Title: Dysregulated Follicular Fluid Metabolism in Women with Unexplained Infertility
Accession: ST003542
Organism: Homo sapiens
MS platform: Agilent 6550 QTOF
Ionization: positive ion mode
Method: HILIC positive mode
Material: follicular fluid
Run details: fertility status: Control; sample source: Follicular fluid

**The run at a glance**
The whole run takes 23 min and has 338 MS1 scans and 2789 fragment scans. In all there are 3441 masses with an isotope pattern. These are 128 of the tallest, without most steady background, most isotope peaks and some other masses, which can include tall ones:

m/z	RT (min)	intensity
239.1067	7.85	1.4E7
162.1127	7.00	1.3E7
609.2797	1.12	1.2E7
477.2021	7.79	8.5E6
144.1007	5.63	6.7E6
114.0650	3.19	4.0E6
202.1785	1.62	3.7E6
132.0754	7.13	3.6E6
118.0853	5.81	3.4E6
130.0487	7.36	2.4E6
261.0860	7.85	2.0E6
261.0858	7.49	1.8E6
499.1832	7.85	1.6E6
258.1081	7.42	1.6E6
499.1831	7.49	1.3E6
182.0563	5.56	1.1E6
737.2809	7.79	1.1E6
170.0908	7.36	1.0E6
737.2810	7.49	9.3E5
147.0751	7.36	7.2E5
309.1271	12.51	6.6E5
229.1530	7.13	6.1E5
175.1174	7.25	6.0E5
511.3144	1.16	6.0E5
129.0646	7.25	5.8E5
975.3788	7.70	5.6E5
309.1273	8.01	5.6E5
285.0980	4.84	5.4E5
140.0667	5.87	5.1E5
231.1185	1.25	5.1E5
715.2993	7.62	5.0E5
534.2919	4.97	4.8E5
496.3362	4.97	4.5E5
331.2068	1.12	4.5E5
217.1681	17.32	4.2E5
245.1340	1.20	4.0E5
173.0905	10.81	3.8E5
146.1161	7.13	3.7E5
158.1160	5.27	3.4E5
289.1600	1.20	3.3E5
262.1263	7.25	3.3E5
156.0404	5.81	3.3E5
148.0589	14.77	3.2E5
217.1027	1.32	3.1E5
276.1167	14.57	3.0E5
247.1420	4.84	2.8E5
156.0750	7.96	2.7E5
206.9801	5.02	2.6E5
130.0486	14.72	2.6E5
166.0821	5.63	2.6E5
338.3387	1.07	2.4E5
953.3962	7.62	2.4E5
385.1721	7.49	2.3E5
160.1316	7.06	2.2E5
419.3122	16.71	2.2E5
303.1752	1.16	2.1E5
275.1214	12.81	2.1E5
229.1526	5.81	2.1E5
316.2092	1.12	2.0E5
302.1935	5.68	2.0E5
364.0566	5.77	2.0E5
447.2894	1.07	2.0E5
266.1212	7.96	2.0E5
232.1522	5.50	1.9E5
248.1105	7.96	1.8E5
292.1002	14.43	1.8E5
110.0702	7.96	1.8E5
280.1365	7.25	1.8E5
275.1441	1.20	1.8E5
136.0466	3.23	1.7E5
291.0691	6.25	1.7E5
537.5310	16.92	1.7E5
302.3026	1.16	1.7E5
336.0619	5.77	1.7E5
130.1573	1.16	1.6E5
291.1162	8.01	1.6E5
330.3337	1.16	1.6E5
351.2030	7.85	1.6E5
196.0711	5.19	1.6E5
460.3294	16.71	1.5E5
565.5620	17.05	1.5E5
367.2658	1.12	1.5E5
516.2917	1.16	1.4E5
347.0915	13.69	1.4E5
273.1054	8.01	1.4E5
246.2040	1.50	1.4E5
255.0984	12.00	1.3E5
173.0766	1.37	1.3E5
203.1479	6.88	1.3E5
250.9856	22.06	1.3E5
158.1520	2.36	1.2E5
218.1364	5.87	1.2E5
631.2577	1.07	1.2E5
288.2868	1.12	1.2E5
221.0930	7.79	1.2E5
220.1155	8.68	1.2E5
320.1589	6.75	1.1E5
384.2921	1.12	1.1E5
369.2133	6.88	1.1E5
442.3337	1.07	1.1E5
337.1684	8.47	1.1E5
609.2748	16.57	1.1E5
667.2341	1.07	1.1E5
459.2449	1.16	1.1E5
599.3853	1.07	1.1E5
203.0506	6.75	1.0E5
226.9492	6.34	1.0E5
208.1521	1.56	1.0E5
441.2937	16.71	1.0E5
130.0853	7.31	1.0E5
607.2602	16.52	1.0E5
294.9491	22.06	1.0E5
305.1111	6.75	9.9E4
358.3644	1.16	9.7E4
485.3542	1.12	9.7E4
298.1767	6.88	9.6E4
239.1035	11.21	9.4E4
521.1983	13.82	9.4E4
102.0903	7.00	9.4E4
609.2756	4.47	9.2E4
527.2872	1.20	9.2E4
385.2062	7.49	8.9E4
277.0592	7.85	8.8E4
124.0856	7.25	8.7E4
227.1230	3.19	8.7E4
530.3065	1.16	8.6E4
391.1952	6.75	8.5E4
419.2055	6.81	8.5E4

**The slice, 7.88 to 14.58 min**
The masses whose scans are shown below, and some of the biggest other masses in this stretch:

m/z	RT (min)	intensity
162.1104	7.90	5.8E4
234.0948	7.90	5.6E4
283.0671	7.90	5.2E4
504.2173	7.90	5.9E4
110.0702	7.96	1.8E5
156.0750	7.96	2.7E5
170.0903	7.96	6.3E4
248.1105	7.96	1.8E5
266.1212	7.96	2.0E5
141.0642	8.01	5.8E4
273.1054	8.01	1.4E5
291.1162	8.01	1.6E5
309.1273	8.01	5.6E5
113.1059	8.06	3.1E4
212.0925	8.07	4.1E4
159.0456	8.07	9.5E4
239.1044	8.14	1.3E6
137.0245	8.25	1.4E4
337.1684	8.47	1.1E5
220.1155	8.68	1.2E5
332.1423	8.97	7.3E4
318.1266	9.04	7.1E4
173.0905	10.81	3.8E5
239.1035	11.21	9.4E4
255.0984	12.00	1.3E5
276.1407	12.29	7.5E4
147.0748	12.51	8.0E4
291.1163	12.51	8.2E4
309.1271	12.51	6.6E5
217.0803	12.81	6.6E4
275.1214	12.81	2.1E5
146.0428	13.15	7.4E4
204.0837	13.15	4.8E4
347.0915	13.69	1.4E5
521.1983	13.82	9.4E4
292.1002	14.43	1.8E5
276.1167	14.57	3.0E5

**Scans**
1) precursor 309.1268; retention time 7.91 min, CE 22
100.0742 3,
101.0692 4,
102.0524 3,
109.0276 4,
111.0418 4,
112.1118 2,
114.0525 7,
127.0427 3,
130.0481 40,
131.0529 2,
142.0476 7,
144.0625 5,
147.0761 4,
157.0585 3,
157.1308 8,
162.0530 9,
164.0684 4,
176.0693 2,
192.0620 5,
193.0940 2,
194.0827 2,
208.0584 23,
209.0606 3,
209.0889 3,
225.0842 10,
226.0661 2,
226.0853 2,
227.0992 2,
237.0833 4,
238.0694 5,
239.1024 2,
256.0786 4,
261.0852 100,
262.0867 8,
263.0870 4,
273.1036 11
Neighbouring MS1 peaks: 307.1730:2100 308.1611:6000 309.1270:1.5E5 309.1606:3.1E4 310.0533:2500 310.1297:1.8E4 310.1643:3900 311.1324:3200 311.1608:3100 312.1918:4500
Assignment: The ion is C11H21N2O8+.

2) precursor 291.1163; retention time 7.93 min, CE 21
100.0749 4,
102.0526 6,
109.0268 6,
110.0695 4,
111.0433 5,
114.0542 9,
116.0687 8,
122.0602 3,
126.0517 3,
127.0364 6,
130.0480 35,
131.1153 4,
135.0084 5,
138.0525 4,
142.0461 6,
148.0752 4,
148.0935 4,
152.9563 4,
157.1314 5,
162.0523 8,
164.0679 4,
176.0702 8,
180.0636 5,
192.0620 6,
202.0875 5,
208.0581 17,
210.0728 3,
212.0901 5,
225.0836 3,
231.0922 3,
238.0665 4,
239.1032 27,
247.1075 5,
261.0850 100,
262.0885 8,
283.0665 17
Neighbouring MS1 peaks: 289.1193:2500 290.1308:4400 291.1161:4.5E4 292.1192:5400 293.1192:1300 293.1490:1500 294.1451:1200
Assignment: The ion is C11H19N2O7+. Another ion of the same compound would help confirm this.

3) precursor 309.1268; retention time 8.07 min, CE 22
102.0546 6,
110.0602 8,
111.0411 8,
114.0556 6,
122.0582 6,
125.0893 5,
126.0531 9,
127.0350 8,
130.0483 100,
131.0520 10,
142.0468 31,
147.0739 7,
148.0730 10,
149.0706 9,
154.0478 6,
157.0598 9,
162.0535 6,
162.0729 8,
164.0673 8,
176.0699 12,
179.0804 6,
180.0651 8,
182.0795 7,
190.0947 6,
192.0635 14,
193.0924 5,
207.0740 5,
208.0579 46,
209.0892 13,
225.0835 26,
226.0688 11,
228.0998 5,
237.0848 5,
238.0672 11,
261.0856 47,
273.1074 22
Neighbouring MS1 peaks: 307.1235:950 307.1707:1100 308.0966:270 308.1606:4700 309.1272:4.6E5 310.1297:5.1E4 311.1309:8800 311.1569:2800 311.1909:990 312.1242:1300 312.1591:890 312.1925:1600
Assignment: C11H21N2O8+; most likely C11H20N2O8 as [M+H]+. No structure assigned. Confidence 0.90.
Peaks: 102.0546 C4H8NO2+; 122.0582 C7H8NO+; 126.0531 C6H8NO2+; 130.0483 C5H8NO3+; 149.0706 C8H9N2O+; 154.0478 C7H8NO3+; 157.0598 C6H9N2O3+; 162.0535 C9H8NO2+; 176.0699 C10H10NO2+; 179.0804 C9H11N2O2+; 180.0651 C9H10NO3+; 182.0795 C9H12NO3+; 192.0635 C10H10NO3+; 207.0740 C10H11N2O3+; 208.0579 C10H10NO4+; 209.0892 C10H13N2O3+; 226.0688 C10H12NO5+; 237.0848 C11H13N2O4+; 273.1074 C11H17N2O6+ loss of 2 H2O
Chance of each structure for C11H20N2O8 [M+H]+: NC(=O)CCC(NCC(=O)C(O)C(O)C(O)CO)C(=O)O, p=0.41; none of these, p=0.59

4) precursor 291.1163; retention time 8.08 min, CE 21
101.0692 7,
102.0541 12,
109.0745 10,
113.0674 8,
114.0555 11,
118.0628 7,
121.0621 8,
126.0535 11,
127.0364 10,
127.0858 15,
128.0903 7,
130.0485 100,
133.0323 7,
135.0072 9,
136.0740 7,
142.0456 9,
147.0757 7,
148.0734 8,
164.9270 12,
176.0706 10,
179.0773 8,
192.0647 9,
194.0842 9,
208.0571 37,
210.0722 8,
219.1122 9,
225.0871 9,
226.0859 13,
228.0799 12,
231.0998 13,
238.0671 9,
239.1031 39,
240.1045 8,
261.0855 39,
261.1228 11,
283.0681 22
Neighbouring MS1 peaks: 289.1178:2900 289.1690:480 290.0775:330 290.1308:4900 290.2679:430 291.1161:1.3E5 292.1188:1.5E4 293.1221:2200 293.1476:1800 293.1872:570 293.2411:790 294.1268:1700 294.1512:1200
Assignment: Appears at about the same time as scan 3, and the two masses fit one molecule, C11H20N2O8, as [M+H]+ there and [M+H-H2O]+ here. So this ion is probably C11H19N2O7+.

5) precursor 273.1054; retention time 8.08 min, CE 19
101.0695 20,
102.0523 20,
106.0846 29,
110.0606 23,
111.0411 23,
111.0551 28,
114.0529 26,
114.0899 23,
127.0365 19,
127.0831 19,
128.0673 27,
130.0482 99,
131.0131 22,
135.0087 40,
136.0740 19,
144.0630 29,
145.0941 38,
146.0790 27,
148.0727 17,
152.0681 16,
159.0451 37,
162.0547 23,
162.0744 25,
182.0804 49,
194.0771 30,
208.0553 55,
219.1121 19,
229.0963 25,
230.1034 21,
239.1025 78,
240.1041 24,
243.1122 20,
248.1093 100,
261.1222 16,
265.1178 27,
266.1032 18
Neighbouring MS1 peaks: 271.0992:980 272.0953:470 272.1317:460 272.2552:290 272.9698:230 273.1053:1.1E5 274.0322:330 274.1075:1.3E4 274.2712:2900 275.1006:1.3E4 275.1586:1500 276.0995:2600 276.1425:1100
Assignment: Elutes with scan 3, which has this ion among its fragments, so it may be a piece formed before the scan. From this scan alone: Best ion formula, uncertain: C11H17N2O6+. Another ion of the same compound would help confirm this.

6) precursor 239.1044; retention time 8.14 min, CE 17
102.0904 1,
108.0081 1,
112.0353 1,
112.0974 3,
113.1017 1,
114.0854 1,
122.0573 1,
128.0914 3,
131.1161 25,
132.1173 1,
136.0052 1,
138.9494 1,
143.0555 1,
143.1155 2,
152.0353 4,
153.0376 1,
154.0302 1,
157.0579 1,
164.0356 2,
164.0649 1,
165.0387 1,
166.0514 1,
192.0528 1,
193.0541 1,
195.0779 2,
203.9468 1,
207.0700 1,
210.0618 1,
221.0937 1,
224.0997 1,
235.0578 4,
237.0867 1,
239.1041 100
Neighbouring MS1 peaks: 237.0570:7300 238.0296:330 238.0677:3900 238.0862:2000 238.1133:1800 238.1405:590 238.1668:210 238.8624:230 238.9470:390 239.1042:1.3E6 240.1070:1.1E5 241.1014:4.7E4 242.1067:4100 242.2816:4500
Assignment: [M+H]+ of C8H18N2O4S, probably 4-(2-Hydroxyethyl)-1-piperazineethanesulfonic acid, O=S(=O)(O)CCN1CCN(CCO)CC1. Confidence 0.79. Class: Diazinanes. This scan alone may not settle the call.
Peaks: 102.0904 C5H12NO+; 131.1161 C6H15N2O+ from *N1CCN(CCO)CC1; 136.0052 C3H6NO3S+; 164.0356 C5H10NO3S+ loss of C3H9NO; 195.0779 C6H15N2O3S+ loss of C2H4O; 221.0937 C8H17N2O3S+ loss of H2O; 239.1041 C8H19N2O4S+ (precursor)
Chance of each structure for C8H18N2O4S [M+H]+: 4-(2-Hydroxyethyl)-1-piperazineethanesulfonic acid, O=S(=O)(O)CCN1CCN(CCO)CC1, p=0.79; none of these, p=0.21

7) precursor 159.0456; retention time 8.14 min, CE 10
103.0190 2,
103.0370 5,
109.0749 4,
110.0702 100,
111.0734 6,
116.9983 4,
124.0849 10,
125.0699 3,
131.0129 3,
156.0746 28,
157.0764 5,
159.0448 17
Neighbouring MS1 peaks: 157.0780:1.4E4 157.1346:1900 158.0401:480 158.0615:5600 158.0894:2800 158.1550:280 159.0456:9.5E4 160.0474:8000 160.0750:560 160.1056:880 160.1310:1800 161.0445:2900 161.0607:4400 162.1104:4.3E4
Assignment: Fragments with one fitting formula: 110.0702 C5H8N3+. No confident formula. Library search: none.

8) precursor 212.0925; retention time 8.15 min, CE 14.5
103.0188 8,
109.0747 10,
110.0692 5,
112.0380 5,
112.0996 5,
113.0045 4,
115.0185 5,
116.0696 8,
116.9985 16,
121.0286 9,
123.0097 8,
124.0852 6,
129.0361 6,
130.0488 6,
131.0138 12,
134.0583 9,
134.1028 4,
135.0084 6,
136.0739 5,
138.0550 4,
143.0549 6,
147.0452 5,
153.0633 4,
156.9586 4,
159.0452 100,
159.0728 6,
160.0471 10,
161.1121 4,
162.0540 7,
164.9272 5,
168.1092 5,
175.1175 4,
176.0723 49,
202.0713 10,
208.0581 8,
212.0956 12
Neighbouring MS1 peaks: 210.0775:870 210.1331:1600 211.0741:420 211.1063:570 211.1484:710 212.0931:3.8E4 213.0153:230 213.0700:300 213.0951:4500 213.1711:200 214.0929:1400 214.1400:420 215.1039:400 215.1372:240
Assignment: Precursor loses 2 H2O to 176.0723. Fragments with one fitting formula: 130.0488 C5H8NO3+, 124.0852 C6H10N3+, 116.0696 C5H10NO2+, 109.0747 C6H9N2+. Formula candidates: C7H18NO4S+, score 0.21. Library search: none.

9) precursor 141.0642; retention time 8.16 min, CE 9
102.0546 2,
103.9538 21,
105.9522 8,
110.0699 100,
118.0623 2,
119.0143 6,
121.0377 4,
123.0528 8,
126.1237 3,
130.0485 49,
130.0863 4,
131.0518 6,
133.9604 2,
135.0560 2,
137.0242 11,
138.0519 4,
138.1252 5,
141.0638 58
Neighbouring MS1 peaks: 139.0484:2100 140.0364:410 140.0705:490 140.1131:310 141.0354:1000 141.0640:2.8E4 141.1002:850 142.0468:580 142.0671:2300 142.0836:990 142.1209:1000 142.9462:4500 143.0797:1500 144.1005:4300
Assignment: No confident formula. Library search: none.

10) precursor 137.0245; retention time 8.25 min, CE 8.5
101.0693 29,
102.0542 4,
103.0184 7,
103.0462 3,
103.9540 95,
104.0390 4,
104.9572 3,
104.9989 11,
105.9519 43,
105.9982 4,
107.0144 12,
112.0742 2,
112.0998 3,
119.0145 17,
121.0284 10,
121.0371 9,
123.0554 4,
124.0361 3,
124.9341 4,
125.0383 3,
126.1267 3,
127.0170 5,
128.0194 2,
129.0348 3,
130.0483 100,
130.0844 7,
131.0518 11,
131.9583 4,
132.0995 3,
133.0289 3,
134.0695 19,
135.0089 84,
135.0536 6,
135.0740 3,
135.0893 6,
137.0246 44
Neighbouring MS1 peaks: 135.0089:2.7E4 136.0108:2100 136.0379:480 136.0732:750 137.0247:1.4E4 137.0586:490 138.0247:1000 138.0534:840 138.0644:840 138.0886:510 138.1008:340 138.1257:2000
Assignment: Precursor loses H2O to 119.0145, CH2O to 107.0144, CH4O to 104.9989. No confident formula. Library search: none.

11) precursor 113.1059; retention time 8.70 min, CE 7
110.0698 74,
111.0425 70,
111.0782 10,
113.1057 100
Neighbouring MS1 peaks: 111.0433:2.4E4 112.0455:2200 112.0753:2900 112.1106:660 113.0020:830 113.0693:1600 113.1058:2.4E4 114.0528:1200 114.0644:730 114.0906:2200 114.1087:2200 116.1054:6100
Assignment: Best ion formula, uncertain: C6H13N2+. Possibly formed in the source. Much of the strong signal is not assigned to this ion.

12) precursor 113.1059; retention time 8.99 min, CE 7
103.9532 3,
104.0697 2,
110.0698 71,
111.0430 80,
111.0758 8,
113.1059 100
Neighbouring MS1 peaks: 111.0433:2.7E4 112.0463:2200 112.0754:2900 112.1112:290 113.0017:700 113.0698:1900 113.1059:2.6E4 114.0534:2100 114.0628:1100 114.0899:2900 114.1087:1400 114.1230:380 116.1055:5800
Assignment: Best ion formula, uncertain: C6H13N2+. Possibly formed in the source. Much of the strong signal is not assigned to this ion.

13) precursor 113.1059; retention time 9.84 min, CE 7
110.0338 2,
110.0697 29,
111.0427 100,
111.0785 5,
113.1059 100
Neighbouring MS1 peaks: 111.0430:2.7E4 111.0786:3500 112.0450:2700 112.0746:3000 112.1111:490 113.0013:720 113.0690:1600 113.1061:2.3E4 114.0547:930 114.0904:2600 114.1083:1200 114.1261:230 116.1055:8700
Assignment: Best ion formula, uncertain: C6H13N2+. Possibly formed in the source. Much of the strong signal is not assigned to this ion.

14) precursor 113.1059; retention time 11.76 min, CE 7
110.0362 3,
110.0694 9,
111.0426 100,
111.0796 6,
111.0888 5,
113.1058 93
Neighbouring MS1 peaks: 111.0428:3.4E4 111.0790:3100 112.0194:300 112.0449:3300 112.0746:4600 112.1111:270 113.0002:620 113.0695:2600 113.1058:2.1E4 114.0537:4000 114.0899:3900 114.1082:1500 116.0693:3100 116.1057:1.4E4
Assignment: Best ion formula, uncertain: C6H13N2+. Possibly formed in the source.

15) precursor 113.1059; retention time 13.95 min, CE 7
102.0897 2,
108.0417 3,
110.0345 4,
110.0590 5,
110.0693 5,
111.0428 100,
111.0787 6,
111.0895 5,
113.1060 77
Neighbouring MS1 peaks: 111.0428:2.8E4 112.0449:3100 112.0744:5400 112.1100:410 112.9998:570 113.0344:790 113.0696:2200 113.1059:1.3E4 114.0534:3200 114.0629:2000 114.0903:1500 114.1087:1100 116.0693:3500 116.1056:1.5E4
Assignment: Best ion formula, uncertain: C6H13N2+. Possibly formed in the source. Much of the strong signal is not assigned to this ion.

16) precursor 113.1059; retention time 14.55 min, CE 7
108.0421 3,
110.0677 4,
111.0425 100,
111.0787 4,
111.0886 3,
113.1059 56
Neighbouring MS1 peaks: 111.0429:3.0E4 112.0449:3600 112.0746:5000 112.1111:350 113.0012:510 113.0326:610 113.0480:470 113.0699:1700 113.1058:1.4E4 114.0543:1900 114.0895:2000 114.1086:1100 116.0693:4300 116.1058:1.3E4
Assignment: Best ion formula, uncertain: C6H13N2+. Possibly formed in the source. Much of the strong signal is not assigned to this ion.

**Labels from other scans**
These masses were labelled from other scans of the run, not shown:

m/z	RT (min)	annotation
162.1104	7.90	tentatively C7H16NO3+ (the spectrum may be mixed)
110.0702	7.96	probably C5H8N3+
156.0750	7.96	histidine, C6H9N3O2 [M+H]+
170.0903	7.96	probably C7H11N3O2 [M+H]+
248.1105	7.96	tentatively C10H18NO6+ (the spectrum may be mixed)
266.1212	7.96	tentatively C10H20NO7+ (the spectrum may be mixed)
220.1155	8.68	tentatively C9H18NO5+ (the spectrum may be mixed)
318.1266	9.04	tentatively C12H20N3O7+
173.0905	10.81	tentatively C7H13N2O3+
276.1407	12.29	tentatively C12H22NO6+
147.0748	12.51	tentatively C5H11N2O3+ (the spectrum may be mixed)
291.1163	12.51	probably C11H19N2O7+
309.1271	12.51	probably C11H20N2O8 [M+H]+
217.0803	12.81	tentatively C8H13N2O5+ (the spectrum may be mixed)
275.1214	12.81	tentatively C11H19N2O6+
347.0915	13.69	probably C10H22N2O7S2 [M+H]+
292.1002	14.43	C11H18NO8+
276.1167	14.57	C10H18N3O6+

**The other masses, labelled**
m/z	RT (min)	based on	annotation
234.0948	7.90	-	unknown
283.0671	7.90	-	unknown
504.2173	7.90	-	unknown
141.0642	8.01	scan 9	unknown
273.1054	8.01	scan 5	tentatively C11H17N2O6+
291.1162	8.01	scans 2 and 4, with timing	probably [M+H-H2O]+ of the molecule that gives 309.1273 (C11H20N2O8)
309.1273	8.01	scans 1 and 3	probably C11H20N2O8 [M+H]+
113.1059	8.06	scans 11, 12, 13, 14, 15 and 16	tentatively C6H13N2+ (the spectrum may be mixed)
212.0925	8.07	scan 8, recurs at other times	unknown (perhaps background, or a peak's tail)
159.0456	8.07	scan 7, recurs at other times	unknown (perhaps background, or a peak's tail)
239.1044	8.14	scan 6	likely 4-(2-Hydroxyethyl)-1-piperazineethanesulfonic acid, C8H18N2O4S [M+H]+, usually a lab contaminant
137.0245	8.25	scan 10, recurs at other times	unknown (perhaps background, or a peak's tail)
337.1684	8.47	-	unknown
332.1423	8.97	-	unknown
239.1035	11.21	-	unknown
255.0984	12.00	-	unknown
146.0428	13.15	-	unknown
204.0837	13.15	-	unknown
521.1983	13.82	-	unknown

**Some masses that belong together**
- At 8.01 min, 2 masses probably come from one molecule, C11H20N2O8: 309.1273 [M+H]+ and 291.1162 [M+H-H2O]+.